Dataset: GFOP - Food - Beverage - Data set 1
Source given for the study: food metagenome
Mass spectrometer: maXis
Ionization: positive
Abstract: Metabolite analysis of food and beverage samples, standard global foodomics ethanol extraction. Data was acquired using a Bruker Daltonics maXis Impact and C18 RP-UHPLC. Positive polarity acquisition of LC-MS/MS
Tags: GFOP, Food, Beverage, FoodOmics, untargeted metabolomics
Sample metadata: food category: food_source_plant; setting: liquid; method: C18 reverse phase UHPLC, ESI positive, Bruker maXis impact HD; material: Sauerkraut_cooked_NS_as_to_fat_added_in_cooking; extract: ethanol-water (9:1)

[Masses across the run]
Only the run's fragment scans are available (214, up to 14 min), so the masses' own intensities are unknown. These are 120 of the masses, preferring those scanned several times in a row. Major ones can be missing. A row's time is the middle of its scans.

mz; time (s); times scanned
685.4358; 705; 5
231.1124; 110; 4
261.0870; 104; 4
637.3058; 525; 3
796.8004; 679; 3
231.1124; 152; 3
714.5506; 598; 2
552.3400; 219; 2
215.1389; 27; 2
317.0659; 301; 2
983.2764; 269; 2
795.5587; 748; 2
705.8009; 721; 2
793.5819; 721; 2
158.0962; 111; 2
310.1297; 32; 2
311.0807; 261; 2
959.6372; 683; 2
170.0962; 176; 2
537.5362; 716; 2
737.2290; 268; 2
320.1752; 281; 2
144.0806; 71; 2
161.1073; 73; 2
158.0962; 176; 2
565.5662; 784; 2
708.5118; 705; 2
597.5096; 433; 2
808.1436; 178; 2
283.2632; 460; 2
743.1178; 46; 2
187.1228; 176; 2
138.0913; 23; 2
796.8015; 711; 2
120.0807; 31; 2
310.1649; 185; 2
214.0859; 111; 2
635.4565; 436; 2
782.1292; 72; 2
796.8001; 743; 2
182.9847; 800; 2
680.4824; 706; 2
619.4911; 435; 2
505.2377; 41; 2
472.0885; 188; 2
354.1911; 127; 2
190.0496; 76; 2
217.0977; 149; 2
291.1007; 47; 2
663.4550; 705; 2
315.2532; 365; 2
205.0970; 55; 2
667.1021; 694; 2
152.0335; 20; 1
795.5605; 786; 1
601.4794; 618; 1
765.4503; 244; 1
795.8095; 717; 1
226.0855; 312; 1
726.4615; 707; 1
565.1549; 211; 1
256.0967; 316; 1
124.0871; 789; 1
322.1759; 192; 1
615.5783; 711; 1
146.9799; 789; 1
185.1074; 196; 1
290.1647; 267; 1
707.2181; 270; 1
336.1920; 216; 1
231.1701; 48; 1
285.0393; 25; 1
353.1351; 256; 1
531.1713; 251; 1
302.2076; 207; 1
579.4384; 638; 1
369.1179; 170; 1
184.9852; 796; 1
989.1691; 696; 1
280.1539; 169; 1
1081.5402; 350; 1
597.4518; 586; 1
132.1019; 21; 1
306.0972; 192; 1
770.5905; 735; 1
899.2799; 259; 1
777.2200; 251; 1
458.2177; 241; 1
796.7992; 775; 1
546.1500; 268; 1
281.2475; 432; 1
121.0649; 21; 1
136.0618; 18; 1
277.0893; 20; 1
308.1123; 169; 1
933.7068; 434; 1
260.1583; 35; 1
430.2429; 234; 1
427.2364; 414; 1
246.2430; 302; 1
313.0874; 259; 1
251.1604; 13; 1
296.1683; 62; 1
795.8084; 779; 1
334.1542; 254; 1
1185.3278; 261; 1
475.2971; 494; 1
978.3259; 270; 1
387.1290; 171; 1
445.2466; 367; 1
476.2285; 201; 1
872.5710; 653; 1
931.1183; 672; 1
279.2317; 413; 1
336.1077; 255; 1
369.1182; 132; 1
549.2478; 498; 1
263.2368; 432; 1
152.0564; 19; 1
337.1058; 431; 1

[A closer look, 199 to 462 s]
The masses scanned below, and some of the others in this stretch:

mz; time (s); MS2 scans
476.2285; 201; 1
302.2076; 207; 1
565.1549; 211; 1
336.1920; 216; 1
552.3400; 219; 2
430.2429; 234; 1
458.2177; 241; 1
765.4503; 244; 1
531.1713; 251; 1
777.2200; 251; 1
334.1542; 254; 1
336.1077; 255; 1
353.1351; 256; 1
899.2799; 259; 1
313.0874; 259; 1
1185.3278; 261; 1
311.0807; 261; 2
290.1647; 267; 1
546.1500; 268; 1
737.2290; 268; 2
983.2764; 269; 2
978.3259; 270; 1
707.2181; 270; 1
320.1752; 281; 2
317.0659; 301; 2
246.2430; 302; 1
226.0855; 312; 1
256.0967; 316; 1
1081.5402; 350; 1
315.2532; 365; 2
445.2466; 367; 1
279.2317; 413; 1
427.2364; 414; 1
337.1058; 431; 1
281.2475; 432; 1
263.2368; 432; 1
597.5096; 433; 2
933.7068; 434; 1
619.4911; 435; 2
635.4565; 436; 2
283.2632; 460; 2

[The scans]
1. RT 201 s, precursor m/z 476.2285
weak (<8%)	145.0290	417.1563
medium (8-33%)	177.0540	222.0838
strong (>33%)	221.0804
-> Ion formula probably C25H34NO8+.
Annotated peaks: 145.0290: C9H5O2+; 177.0540: C10H9O3+; 221.0804: C12H13O4+

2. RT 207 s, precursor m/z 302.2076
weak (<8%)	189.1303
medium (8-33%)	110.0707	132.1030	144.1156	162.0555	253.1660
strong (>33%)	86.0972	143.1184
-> Ion formula probably C14H28N3O4+.
Annotated peaks: 86.0972: C5H12N+; 110.0707: C5H8N3+; 143.1184: C7H15N2O+; 162.0555: C9H8NO2+

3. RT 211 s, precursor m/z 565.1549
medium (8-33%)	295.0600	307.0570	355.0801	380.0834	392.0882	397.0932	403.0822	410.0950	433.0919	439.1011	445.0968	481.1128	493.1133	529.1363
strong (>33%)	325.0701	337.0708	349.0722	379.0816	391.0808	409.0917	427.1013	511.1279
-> Ion formula C26H29O14+; adduct and structure open.

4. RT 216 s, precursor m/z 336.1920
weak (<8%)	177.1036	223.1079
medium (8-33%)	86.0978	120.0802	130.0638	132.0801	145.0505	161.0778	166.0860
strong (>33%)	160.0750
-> [M+H]+ of C17H25N3O4; a weak lead is Gly-Leu-Phe, CC(C)CC(NC(=O)CN)C(=O)NC(Cc1ccccc1)C(=O)O or something close to it. A better scan would help confirm this.
Chance of each structure for C17H25N3O4 [M+H]+: 0.26 Gly-Leu-Phe, CC(C)CC(NC(=O)CN)C(=O)NC(Cc1ccccc1)C(=O)O; 0.03 Gly-Ile-Phe, CCC(C)C(NC(=O)CN)C(=O)NC(Cc1ccccc1)C(=O)O; 0.71 other
Annotated peaks: 120.0802: C8H10N+; 132.0801: C9H10N+; 145.0505: C6H9O4+; 160.0750: C10H10NO+; 166.0860: C9H12NO2+; 223.1079: C11H15N2O3+

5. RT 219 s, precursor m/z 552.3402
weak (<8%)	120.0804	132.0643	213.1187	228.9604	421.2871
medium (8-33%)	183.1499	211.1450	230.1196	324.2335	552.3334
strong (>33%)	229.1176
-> C27H46N5O7+; most likely C27H45N5O7 as [M+H]+. No structure assigned. Class: Polypeptides.
Annotated peaks: 120.0804: C8H10N+; 183.1499: C10H19N2O+; 211.1450: C11H19N2O2+; 213.1187: C5H17N4O5+; 229.1176: C10H17N2O4+; 552.3334: C27H46N5O7+ (precursor)

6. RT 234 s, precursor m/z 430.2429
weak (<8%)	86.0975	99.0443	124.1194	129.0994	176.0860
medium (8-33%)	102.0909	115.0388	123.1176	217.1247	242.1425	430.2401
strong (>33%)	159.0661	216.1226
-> [M+H]+ of C21H35NO8, probably COC(=O)CCC(=O)OCCN1C(C)(C)CC(OC(=O)CCC(=O)OC)CC1(C)C. Class: Carboxylic acids and derivatives.
Chance of each structure for C21H35NO8 [M+H]+: 0.78 COC(=O)CCC(=O)OCCN1C(C)(C)CC(OC(=O)CCC(=O)OC)CC1(C)C; 0.22 other
Annotated peaks: 99.0443: C5H7O2+; 102.0909: C5H12NO+; 115.0388: C5H7O3+ (*C(=O)CCC(=O)OC); 123.1176: C9H15+; 159.0661: C7H11O4+ (*CCOC(=O)CCC(=O)OC); 216.1226: C10H18NO4+; 430.2401: C21H36NO8+ (precursor)

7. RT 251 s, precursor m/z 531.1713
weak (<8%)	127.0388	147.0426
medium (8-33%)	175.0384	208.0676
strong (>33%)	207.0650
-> Ion formula C23H31O14+; adduct and structure open. Class: Cinnamic acids and derivatives.
Annotated peaks: 127.0388: C6H7O3+; 175.0384: C10H7O3+; 207.0650: C11H11O4+

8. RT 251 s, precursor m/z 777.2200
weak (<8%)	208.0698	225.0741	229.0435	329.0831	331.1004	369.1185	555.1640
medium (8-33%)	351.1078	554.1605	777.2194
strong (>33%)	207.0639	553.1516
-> C34H42NaO19+; most likely C34H42O19 as [M+Na]+. No structure assigned. Class: Cinnamic acids and derivatives.
Chance of each structure for C34H42O19 [M+Na]+: 0.21 1,2-Disinapoylgentiobiose, COc1cc(C=CC(=O)OC2OC(COC3OC(CO)C(O)C(O)C3O)C(O)C(O)C2OC(=O)C=Cc2cc(OC)c(O)c(OC)c2)cc(OC)c1O; 0.07 Sibiricose A4, COc1cc(C=CC(=O)OC2C(CO)OC(OC3(CO)OC(CO)C(O)C3OC(=O)C=Cc3cc(OC)c(O)c(OC)c3)C(O)C2O)cc(OC)c1O; 0.06 COc1cc(C=CC(=O)OCC2OC(OCC3OC(OC(=O)C=Cc4cc(OC)c(O)c(OC)c4)C(O)C(O)C3O)C(O)C(O)C2O)cc(OC)c1O; 0.04 COc1cc(C=CC(=O)OC2OC(COC3OC(CO)C(O)C(O)C3O)C(OC(=O)C=Cc3cc(OC)c(O)c(OC)c3)C(O)C2O)cc(OC)c1O; 0.04 3',6-Disinapoylsucrose, COc1cc(C=CC(=O)OCC2OC(OC3(CO)OC(CO)C(O)C3OC(=O)C=Cc3cc(OC)c(O)c(OC)c3)C(O)C(O)C2O)cc(OC)c1O; 0.58 other
Annotated peaks: 331.1004: C12H20NaO9+; 351.1078: C17H19O8+; 369.1185: C17H21O9+; 553.1516: C23H30NaO14+; 554.1605: C23H31NaO14+•; 777.2194: C34H42NaO19+ (precursor)

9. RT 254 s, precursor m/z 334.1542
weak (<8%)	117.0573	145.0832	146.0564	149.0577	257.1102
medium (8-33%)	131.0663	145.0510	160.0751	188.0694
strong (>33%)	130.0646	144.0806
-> C20H20N3O2+; most likely C20H19N3O2 as [M+H]+. No structure assigned. Class: Indoles and derivatives.
Annotated peaks: 130.0646: C9H8N+; 144.0806: C10H10N+; 160.0751: C10H10NO+

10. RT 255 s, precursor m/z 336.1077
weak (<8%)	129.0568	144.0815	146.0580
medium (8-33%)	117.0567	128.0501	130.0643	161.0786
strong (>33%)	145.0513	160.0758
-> [M+H]+ of C16H17NO7; a weak lead is COn1cc(CC2(O)C(=O)OC3C(O)COC32O)c2ccccc21 or something close to it.
Annotated peaks: 117.0567: C8H7N+•; 128.0501: C9H6N+; 130.0643: C9H8N+; 144.0815: C10H10N+; 145.0513: C9H7NO+•; 160.0758: C10H10NO+

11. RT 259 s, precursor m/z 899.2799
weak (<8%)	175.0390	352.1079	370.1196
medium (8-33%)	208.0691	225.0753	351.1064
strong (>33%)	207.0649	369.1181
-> Ion formula C40H51O23+; adduct and structure open.
Annotated peaks: 175.0390: C10H7O3+; 207.0649: C11H11O4+; 225.0753: C11H13O5+; 351.1064: C17H19O8+; 369.1181: C17H21O9+

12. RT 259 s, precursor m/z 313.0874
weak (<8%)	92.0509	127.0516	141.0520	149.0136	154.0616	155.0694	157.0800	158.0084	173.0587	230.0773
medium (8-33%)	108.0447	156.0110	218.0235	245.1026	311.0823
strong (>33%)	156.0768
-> [M+H]+ of C12H14N4O4S; best candidate, uncertain: Sulfadimethoxine, COc1cc(NS(=O)(=O)c2ccc(N)cc2)nc(OC)n1. The selected precursor is its M+2 isotope peak.

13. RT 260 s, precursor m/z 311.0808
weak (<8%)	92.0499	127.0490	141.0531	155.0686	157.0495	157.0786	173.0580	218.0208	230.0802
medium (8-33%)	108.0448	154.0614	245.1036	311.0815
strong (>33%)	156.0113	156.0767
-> [M+H]+ of C12H14N4O4S, probably Sulfadimethoxine, COc1cc(NS(=O)(=O)c2ccc(N)cc2)nc(OC)n1. Class: Benzene and substituted derivatives.
Chance of each structure for C12H14N4O4S [M+H]+: 0.79 Sulfadimethoxine, COc1cc(NS(=O)(=O)c2ccc(N)cc2)nc(OC)n1; 0.09 sulphamoprine, COc1cc(OC)nc(NS(=O)(=O)c2ccc(N)cc2)n1; 0.05 Sulfadoxine, COc1ncnc(NS(=O)(=O)c2ccc(N)cc2)c1OC; 0.07 other
Annotated peaks: 92.0499: C6H6N+ (*c1ccc(N)cc1); 108.0448: C6H6NO+; 154.0614: C6H8N3O2+ (*Nc1cc(OC)nc(OC)n1); 156.0113: C6H6NO2S+ (*S(=O)(=O)c1ccc(N)cc1); 156.0767: C6H10N3O2+ (*Nc1cc(OC)nc(OC)n1); 245.1036: C12H13N4O2+ (loss of H2O2S); 311.0815: C12H15N4O4S+ (precursor)

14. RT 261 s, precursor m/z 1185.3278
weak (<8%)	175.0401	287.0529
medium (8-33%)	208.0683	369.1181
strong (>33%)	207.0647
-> Ion formula C55H61O29+; adduct and structure open. Class: Flavonoids.
Annotated peaks: 207.0647: C11H11O4+; 369.1181: C17H21O9+

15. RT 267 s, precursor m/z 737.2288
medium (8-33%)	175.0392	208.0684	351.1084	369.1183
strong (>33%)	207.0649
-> C34H41O18+; most likely C34H42O19 as [M+H-H2O]+. No structure assigned. Class: Cinnamic acids and derivatives.
Chance of each structure for C34H42O19 [M+H-H2O]+: 0.06 1,2-Disinapoylgentiobiose, COc1cc(C=CC(=O)OC2OC(COC3OC(CO)C(O)C(O)C3O)C(O)C(O)C2OC(=O)C=Cc2cc(OC)c(O)c(OC)c2)cc(OC)c1O; 0.06 3',6-Disinapoylsucrose, COc1cc(C=CC(=O)OCC2OC(OC3(CO)OC(CO)C(O)C3OC(=O)C=Cc3cc(OC)c(O)c(OC)c3)C(O)C(O)C2O)cc(OC)c1O; 0.03 COc1cc(C=CC(=O)OCC2OC(CO)(OC3OC(CO)C(O)C(OC(=O)C=Cc4cc(OC)c(O)c(OC)c4)C3O)C(O)C2O)cc(OC)c1O; 0.85 other
Annotated peaks: 175.0392: C10H7O3+; 207.0649: C11H11O4+; 351.1084: C17H19O8+; 369.1183: C17H21O9+

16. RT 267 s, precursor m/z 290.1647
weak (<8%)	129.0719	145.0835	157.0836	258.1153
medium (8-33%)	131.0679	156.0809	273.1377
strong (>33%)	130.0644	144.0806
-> C19H20N3+; most likely C19H19N3 as [M+H]+. No structure assigned. Class: Indoles and derivatives.
Annotated peaks: 130.0644: C9H8N+; 144.0806: C10H10N+; 156.0809: C11H10N+; 273.1377: C19H17N2+ (loss of NH3)

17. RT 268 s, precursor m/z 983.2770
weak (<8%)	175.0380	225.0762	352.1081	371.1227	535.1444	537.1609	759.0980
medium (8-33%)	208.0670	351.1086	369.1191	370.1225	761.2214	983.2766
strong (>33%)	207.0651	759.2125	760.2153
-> C45H52NaO23+; most likely C45H52O23 as [M+Na]+. No structure assigned. Class: Cinnamic acids and derivatives.
Chance of each structure for C45H52O23 [M+Na]+: 0.45 COc1cc(C=CC(=O)OC2OC(COC3OC(CO)C(O)C(O)C3OC(=O)C=Cc3cc(OC)c(O)c(OC)c3)C(O)C(O)C2OC(=O)C=Cc2cc(OC)c(O)c(OC)c2)cc(OC)c1O; 0.55 other
Annotated peaks: 207.0651: C11H11O4+; 225.0762: C11H13O5+; 351.1086: C17H19O8+; 369.1191: C17H21O9+; 983.2766: C45H52NaO23+ (precursor)

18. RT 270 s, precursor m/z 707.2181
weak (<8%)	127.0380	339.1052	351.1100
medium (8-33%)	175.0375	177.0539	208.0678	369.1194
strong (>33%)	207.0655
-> Ion formula C33H39O17+; adduct and structure open. Class: Cinnamic acids and derivatives.
Chance of each structure for C33H40O18 [M+H-H2O]+: 0.06 2-Feruloyl-1-sinapoylgentiobiose, COc1cc(C=CC(=O)OC2C(OC(=O)C=Cc3cc(OC)c(O)c(OC)c3)OC(COC3OC(CO)C(O)C(O)C3O)C(O)C2O)ccc1O; 0.04 Arillanin A, COc1cc(C=CC(=O)OC2C(O)C(CO)OC2(CO)OC2OC(COC(=O)C=Cc3cc(OC)c(O)c(OC)c3)C(O)C(O)C2O)ccc1O; 0.03 COc1cc(C=CC(=O)OC2C(O)C(CO)OC(OC3(CO)OC(COC(=O)C=Cc4cc(OC)c(O)c(OC)c4)C(O)C3O)C2O)ccc1O; 0.87 other
Annotated peaks: 127.0380: C6H7O3+; 177.0539: C10H9O3+; 207.0655: C11H11O4+

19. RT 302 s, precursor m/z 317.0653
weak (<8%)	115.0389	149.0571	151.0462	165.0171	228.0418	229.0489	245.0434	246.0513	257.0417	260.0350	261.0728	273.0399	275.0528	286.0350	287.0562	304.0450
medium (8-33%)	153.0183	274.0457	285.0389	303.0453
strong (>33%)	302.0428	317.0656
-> Ion formula C16H13O7+; adduct and structure open. Class: Flavonoids.
Annotated peaks: 115.0389: C5H7O3+; 153.0183: C7H5O4+; 229.0489: C13H9O4+ (loss of C3H4O3); 273.0399: C14H9O6+ (loss of C2H4O); 285.0389: C15H9O6+ (loss of CH4O); 302.0428: C15H10O7+•; 317.0656: C16H13O7+ (precursor)

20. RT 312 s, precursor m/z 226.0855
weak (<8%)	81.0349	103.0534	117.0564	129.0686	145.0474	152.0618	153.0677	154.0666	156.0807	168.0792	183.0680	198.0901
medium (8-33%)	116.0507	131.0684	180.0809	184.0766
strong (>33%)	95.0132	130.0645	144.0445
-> C14H12NO2+; most likely C14H11NO2 as [M+H]+. No structure assigned.
Chance of each structure for C14H11NO2 [M+H]+: 0.43 2-(indol-3-yl)acetylfuran, O=C(Cc1c[nH]c2ccccc12)c1ccco1; 0.03 O=C(Cc1ccco1)c1c[nH]c2ccccc12 (in silico); 0.54 other
Annotated peaks: 95.0132: C5H3O2+; 103.0534: C8H7+; 130.0645: C9H8N+ (loss of C5H4O2); 144.0445: C9H6NO+ (loss of C5H6O); 156.0807: C11H10N+ (loss of C3H2O2); 180.0809: C13H10N+ (loss of CH2O2); 184.0766: C12H10NO+ (loss of C2H2O)

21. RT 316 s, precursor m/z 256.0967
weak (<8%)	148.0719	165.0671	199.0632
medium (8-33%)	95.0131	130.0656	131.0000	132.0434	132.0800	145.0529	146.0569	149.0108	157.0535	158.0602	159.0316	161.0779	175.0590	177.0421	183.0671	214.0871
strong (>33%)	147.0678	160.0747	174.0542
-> C15H14NO3+; most likely C15H13NO3 as [M+H]+. No structure assigned.
Chance of each structure for C15H13NO3 [M+H]+: 0.07 COc1cccc2[nH]cc(CC(=O)c3ccco3)c12 (in silico); 0.03 COc1ccc2[nH]cc(CC(=O)c3ccco3)c2c1 (in silico); 0.90 other
Annotated peaks: 95.0131: C5H3O2+; 130.0656: C9H8N+; 132.0800: C9H10N+; 145.0529: C9H7NO+•; 147.0678: C9H9NO+•; 158.0602: C10H8NO+ (loss of C5H6O2); 159.0316: C9H5NO2+•; 160.0747: C10H10NO+ (loss of C5H4O2); 174.0542: C10H8NO2+ (loss of C5H6O); 177.0421: C9H7NO3+•; 214.0871: C13H12NO2+ (loss of C2H2O)

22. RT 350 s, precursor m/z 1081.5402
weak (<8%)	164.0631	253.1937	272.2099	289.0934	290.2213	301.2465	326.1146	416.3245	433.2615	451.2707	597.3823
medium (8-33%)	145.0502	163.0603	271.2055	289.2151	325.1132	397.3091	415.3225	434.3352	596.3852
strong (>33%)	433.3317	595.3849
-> [M+H-H2O]+ of C51H86O25; a weak lead is CC(CCC1(O)OC2CC3C4CCC5CC(OC6OC(CO)C(OC7OC(CO)C(O)C(O)C7OC7OC(CO)C(O)C(O)C7O)C(O)C6O)C(O)CC5(C)C4CCC3(C)C2C1C)COC1OC(CO)C(O)C(O)C1O or something close to it. Class: Steroids and steroid derivatives.
Annotated peaks: 145.0502: C6H9O4+; 163.0603: C6H11O5+; 271.2055: C19H27O+; 325.1132: C12H21O10+; 397.3091: C27H41O2+; 433.3317: C27H45O4+; 595.3849: C33H55O9+

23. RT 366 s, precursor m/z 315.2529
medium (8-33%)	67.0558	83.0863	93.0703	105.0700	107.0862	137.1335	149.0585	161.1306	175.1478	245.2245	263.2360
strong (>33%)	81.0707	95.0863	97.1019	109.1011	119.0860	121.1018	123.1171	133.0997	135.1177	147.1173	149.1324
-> C18H35O4+; most likely C18H34O4 as [M+H]+. No structure assigned.
Chance of each structure for C18H34O4 [M+H]+: 0.11 18-hydroxy-(9,10)-epoxy-octadecanoate, O=C(O)CCCCCCCC1OC1CCCCCCCCO; 0.89 other
Annotated peaks: 81.0707: C6H9+; 83.0863: C6H11+; 93.0703: C7H9+; 95.0863: C7H11+; 97.1019: C7H13+; 105.0700: C8H9+; 107.0862: C8H11+; 109.1011: C8H13+; 119.0860: C9H11+; 121.1018: C9H13+; 123.1171: C9H15+; 135.1177: C10H15+; 137.1335: C10H17+; 147.1173: C11H15+; 149.1324: C11H17+

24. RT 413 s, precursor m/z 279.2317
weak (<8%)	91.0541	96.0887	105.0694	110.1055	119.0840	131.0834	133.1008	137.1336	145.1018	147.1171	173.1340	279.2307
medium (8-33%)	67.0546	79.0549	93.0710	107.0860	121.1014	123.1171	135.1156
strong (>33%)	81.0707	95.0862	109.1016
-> Likely the lipid FA 18:3 (C18H30O2, [M+H]+).
Annotated peaks: 67.0546: C5H7+; 79.0549: C6H7+; 81.0707: C6H9+; 91.0541: C7H7+; 95.0862: C7H11+; 105.0694: C8H9+; 107.0860: C8H11+; 109.1016: C8H13+; 121.1014: C9H13+; 123.1171: C9H15+; 133.1008: C10H13+; 145.1018: C11H13+; 147.1171: C11H15+; 279.2307: C18H31O2+ (precursor)

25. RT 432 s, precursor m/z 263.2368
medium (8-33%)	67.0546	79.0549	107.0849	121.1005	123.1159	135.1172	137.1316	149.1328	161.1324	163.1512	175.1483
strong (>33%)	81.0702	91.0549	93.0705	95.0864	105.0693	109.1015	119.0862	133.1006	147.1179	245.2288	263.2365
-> Ion formula C18H31O+; adduct and structure open. Class: Fatty Acyls.
Annotated peaks: 67.0546: C5H7+; 79.0549: C6H7+; 81.0702: C6H9+; 91.0549: C7H7+; 93.0705: C7H9+; 95.0864: C7H11+; 105.0693: C8H9+; 107.0849: C8H11+; 109.1015: C8H13+; 119.0862: C9H11+; 121.1005: C9H13+; 123.1159: C9H15+; 133.1006: C10H13+; 135.1172: C10H15+; 137.1316: C10H17+; 149.1328: C11H17+; 161.1324: C12H17+; 175.1483: C13H19+ (loss of C5H12O); 263.2365: C18H31O+ (precursor)

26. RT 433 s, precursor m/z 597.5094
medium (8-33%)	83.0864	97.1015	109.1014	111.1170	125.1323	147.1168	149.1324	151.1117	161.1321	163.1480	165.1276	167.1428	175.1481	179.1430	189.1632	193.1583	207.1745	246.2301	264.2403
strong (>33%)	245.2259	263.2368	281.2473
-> Ion formula C36H69O6+; adduct and structure open. Class: Fatty Acyls.
Annotated peaks: 83.0864: C6H11+; 97.1015: C7H13+; 109.1014: C8H13+; 111.1170: C8H15+; 125.1323: C9H17+; 147.1168: C11H15+; 149.1324: C11H17+; 151.1117: C10H15O+; 161.1321: C12H17+; 163.1480: C12H19+; 165.1276: C11H17O+; 167.1428: C11H19O+; 175.1481: C13H19+; 179.1430: C12H19O+; 189.1632: C14H21+; 193.1583: C13H21O+; 207.1745: C14H23O+; 245.2259: C18H29+; 263.2368: C18H31O+; 281.2473: C18H33O2+

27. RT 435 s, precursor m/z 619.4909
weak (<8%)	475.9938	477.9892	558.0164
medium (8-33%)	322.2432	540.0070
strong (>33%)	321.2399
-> Ion formula C36H68NaO6+; adduct and structure open.
Annotated peaks: 321.2399: C18H34NaO3+

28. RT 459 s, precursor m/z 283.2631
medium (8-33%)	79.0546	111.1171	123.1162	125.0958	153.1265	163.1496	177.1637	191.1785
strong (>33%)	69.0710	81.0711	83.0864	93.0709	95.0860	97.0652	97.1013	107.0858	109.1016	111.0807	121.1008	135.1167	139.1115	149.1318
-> Ion formula C18H35O2+; adduct and structure open. Class: Fatty Acyls.
Annotated peaks: 79.0546: C6H7+; 83.0864: C6H11+; 93.0709: C7H9+; 95.0860: C7H11+; 97.0652: C6H9O+; 97.1013: C7H13+; 107.0858: C8H11+; 109.1016: C8H13+; 111.0807: C7H11O+; 111.1171: C8H15+; 121.1008: C9H13+; 123.1162: C9H15+; 125.0958: C8H13O+; 135.1167: C10H15+; 139.1115: C9H15O+; 149.1318: C11H17+; 153.1265: C10H17O+

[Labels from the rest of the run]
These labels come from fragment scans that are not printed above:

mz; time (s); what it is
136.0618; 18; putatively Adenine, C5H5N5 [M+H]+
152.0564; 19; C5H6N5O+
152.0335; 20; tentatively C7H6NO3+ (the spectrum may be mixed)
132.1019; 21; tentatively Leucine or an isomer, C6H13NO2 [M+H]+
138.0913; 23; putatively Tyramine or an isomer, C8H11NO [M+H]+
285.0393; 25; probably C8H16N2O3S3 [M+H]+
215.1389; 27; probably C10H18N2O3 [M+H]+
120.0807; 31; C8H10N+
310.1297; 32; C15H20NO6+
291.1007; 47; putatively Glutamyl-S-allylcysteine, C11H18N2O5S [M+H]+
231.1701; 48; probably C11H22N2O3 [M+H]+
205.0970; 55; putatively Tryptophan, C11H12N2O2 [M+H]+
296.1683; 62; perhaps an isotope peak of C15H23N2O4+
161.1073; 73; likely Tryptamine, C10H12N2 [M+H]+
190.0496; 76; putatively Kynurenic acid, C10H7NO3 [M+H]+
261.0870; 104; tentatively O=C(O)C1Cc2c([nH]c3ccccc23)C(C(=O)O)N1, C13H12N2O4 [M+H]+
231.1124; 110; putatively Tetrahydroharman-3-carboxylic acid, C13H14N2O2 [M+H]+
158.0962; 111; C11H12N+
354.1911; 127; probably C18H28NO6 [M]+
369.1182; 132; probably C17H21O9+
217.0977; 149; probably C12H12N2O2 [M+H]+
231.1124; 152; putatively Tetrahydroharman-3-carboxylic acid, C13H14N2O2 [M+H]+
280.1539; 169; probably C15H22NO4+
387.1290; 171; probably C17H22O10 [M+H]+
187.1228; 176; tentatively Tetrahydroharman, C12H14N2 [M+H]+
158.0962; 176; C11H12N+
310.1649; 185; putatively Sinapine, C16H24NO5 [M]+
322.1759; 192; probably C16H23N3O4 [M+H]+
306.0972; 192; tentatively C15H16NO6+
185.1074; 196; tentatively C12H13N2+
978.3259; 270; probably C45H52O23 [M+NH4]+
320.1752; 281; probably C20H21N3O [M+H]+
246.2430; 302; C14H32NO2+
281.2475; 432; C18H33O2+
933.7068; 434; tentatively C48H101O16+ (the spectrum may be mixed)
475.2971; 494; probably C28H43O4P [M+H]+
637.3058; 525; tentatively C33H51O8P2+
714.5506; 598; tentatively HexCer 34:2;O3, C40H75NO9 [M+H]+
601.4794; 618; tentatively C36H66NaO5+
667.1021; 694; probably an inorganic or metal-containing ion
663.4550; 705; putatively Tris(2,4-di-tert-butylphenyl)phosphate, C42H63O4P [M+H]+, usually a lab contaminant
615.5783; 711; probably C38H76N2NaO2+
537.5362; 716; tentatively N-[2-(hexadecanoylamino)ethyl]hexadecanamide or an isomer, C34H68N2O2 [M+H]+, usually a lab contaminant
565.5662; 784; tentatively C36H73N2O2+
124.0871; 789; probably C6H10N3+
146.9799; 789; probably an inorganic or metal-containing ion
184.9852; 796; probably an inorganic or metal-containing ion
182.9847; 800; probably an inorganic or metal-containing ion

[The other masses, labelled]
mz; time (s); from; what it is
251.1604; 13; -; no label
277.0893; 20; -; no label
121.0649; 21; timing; probably [M+H-NH3]+ of the molecule that gives 138.0913 (putatively Tyramine or an isomer)
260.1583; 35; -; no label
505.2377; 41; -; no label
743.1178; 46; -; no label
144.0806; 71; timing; probably [M+H-NH3]+ of the molecule that gives 161.1073 (likely Tryptamine)
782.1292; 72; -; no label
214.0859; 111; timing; probably [M+H-NH3]+ of the molecule that gives 231.1124 (putatively Tetrahydroharman-3-carboxylic acid)
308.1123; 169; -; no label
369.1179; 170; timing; probably [M+H-H2O]+ of the molecule that gives 387.1290 (C17H22O10)
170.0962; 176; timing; probably [M+H-NH3]+ of the molecule that gives 187.1228 (tentatively Tetrahydroharman)
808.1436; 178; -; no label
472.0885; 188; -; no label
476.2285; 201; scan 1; tentatively C25H34NO8+
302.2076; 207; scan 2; tentatively C14H28N3O4+
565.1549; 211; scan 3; probably C26H29O14+
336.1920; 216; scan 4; tentatively Gly-Leu-Phe or an isomer, C17H25N3O4 [M+H]+
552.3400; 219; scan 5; probably C27H45N5O7 [M+H]+
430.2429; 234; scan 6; likely COC(=O)CCC(=O)OCCN1C(C)(C)CC(OC(=O)CCC(=O)OC)CC1(C)C, C21H35NO8 [M+H]+, usually a lab contaminant
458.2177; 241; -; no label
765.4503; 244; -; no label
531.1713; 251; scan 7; C23H31O14+
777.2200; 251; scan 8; probably C34H42O19 [M+Na]+
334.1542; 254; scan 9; probably C20H19N3O2 [M+H]+
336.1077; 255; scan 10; tentatively COn1cc(CC2(O)C(=O)OC3C(O)COC32O)c2ccccc21 or an isomer, C16H17NO7 [M+H]+
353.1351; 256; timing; probably [M+NH4]+ of the molecule that gives 336.1077 (tentatively COn1cc(CC2(O)C(=O)OC3C(O)COC32O)c2ccccc21 or an isomer)
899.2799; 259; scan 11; C40H51O23+
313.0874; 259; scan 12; perhaps an isotope peak of C12H15N4O4S+
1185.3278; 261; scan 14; C55H61O29+
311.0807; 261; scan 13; likely Sulfadimethoxine, C12H14N4O4S [M+H]+, often an added standard
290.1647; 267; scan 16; probably C19H19N3 [M+H]+
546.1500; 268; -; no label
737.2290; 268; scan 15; probably C34H42O19 [M+H-H2O]+
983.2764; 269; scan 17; probably C45H52O23 [M+Na]+
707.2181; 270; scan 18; C33H39O17+
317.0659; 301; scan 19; C16H13O7+
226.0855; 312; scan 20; probably C14H11NO2 [M+H]+
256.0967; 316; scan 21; probably C15H13NO3 [M+H]+
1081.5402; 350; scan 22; tentatively CC(CCC1(O)OC2CC3C4CCC5CC(OC6OC(CO)C(OC7OC(CO)C(O)C(O)C7OC7OC(CO)C(O)C(O)C7O)C(O)C6O)C(O)CC5(C)C4CCC3(C)C2C1C)COC1OC(CO)C(O)C(O)C1O or an isomer, C51H86O25 [M+H-H2O]+
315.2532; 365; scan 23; probably C18H34O4 [M+H]+
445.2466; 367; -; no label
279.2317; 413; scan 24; likely FA 18:3, C18H30O2 [M+H]+
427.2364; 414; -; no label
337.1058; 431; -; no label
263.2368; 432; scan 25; C18H31O+
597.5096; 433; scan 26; C36H69O6+
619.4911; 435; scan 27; C36H68NaO6+
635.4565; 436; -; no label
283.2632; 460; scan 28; C18H35O2+
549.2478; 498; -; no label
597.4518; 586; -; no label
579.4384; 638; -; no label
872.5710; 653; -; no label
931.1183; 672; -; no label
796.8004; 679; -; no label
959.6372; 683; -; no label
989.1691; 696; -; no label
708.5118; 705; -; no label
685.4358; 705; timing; probably [M+Na]+ of the molecule that gives 663.4550 (putatively Tris(2,4-di-tert-butylphenyl)phosphate), usually a lab contaminant
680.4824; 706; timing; probably [M+NH4]+ of the molecule that gives 663.4550 (putatively Tris(2,4-di-tert-butylphenyl)phosphate), usually a lab contaminant
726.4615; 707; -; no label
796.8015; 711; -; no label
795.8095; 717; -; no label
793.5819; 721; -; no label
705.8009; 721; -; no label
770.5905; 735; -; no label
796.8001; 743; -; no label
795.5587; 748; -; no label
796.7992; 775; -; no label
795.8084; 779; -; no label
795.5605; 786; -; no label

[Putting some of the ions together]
- At 23 s, 2 masses probably come from one molecule, putatively Tyramine or an isomer (C8H11NO): 138.0913 [M+H]+ and 121.0649 [M+H-NH3]+.
- At 73 s, 2 masses probably come from one molecule, likely Tryptamine (C10H12N2): 161.1073 [M+H]+ and 144.0806 [M+H-NH3]+.
- At 110 s, 2 masses probably come from one molecule, putatively Tetrahydroharman-3-carboxylic acid (C13H14N2O2): 231.1124 [M+H]+ and 214.0859 [M+H-NH3]+.
- At 171 s, 2 masses probably come from one molecule, C17H22O10: 387.1290 [M+H]+ and 369.1179 [M+H-H2O]+.
- At 176 s, 2 masses probably come from one molecule, tentatively Tetrahydroharman (C12H14N2): 187.1228 [M+H]+ and 170.0962 [M+H-NH3]+.
- At 255 s, 2 masses probably come from one molecule, tentatively COn1cc(CC2(O)C(=O)OC3C(O)COC32O)c2ccccc21 or an isomer (C16H17NO7): 336.1077 [M+H]+ and 353.1351 [M+NH4]+.
- At 705 s, 3 masses probably come from one molecule, putatively Tris(2,4-di-tert-butylphenyl)phosphate (C42H63O4P), usually a lab contaminant: 663.4550 [M+H]+, 685.4358 [M+Na]+ and 680.4824 [M+NH4]+.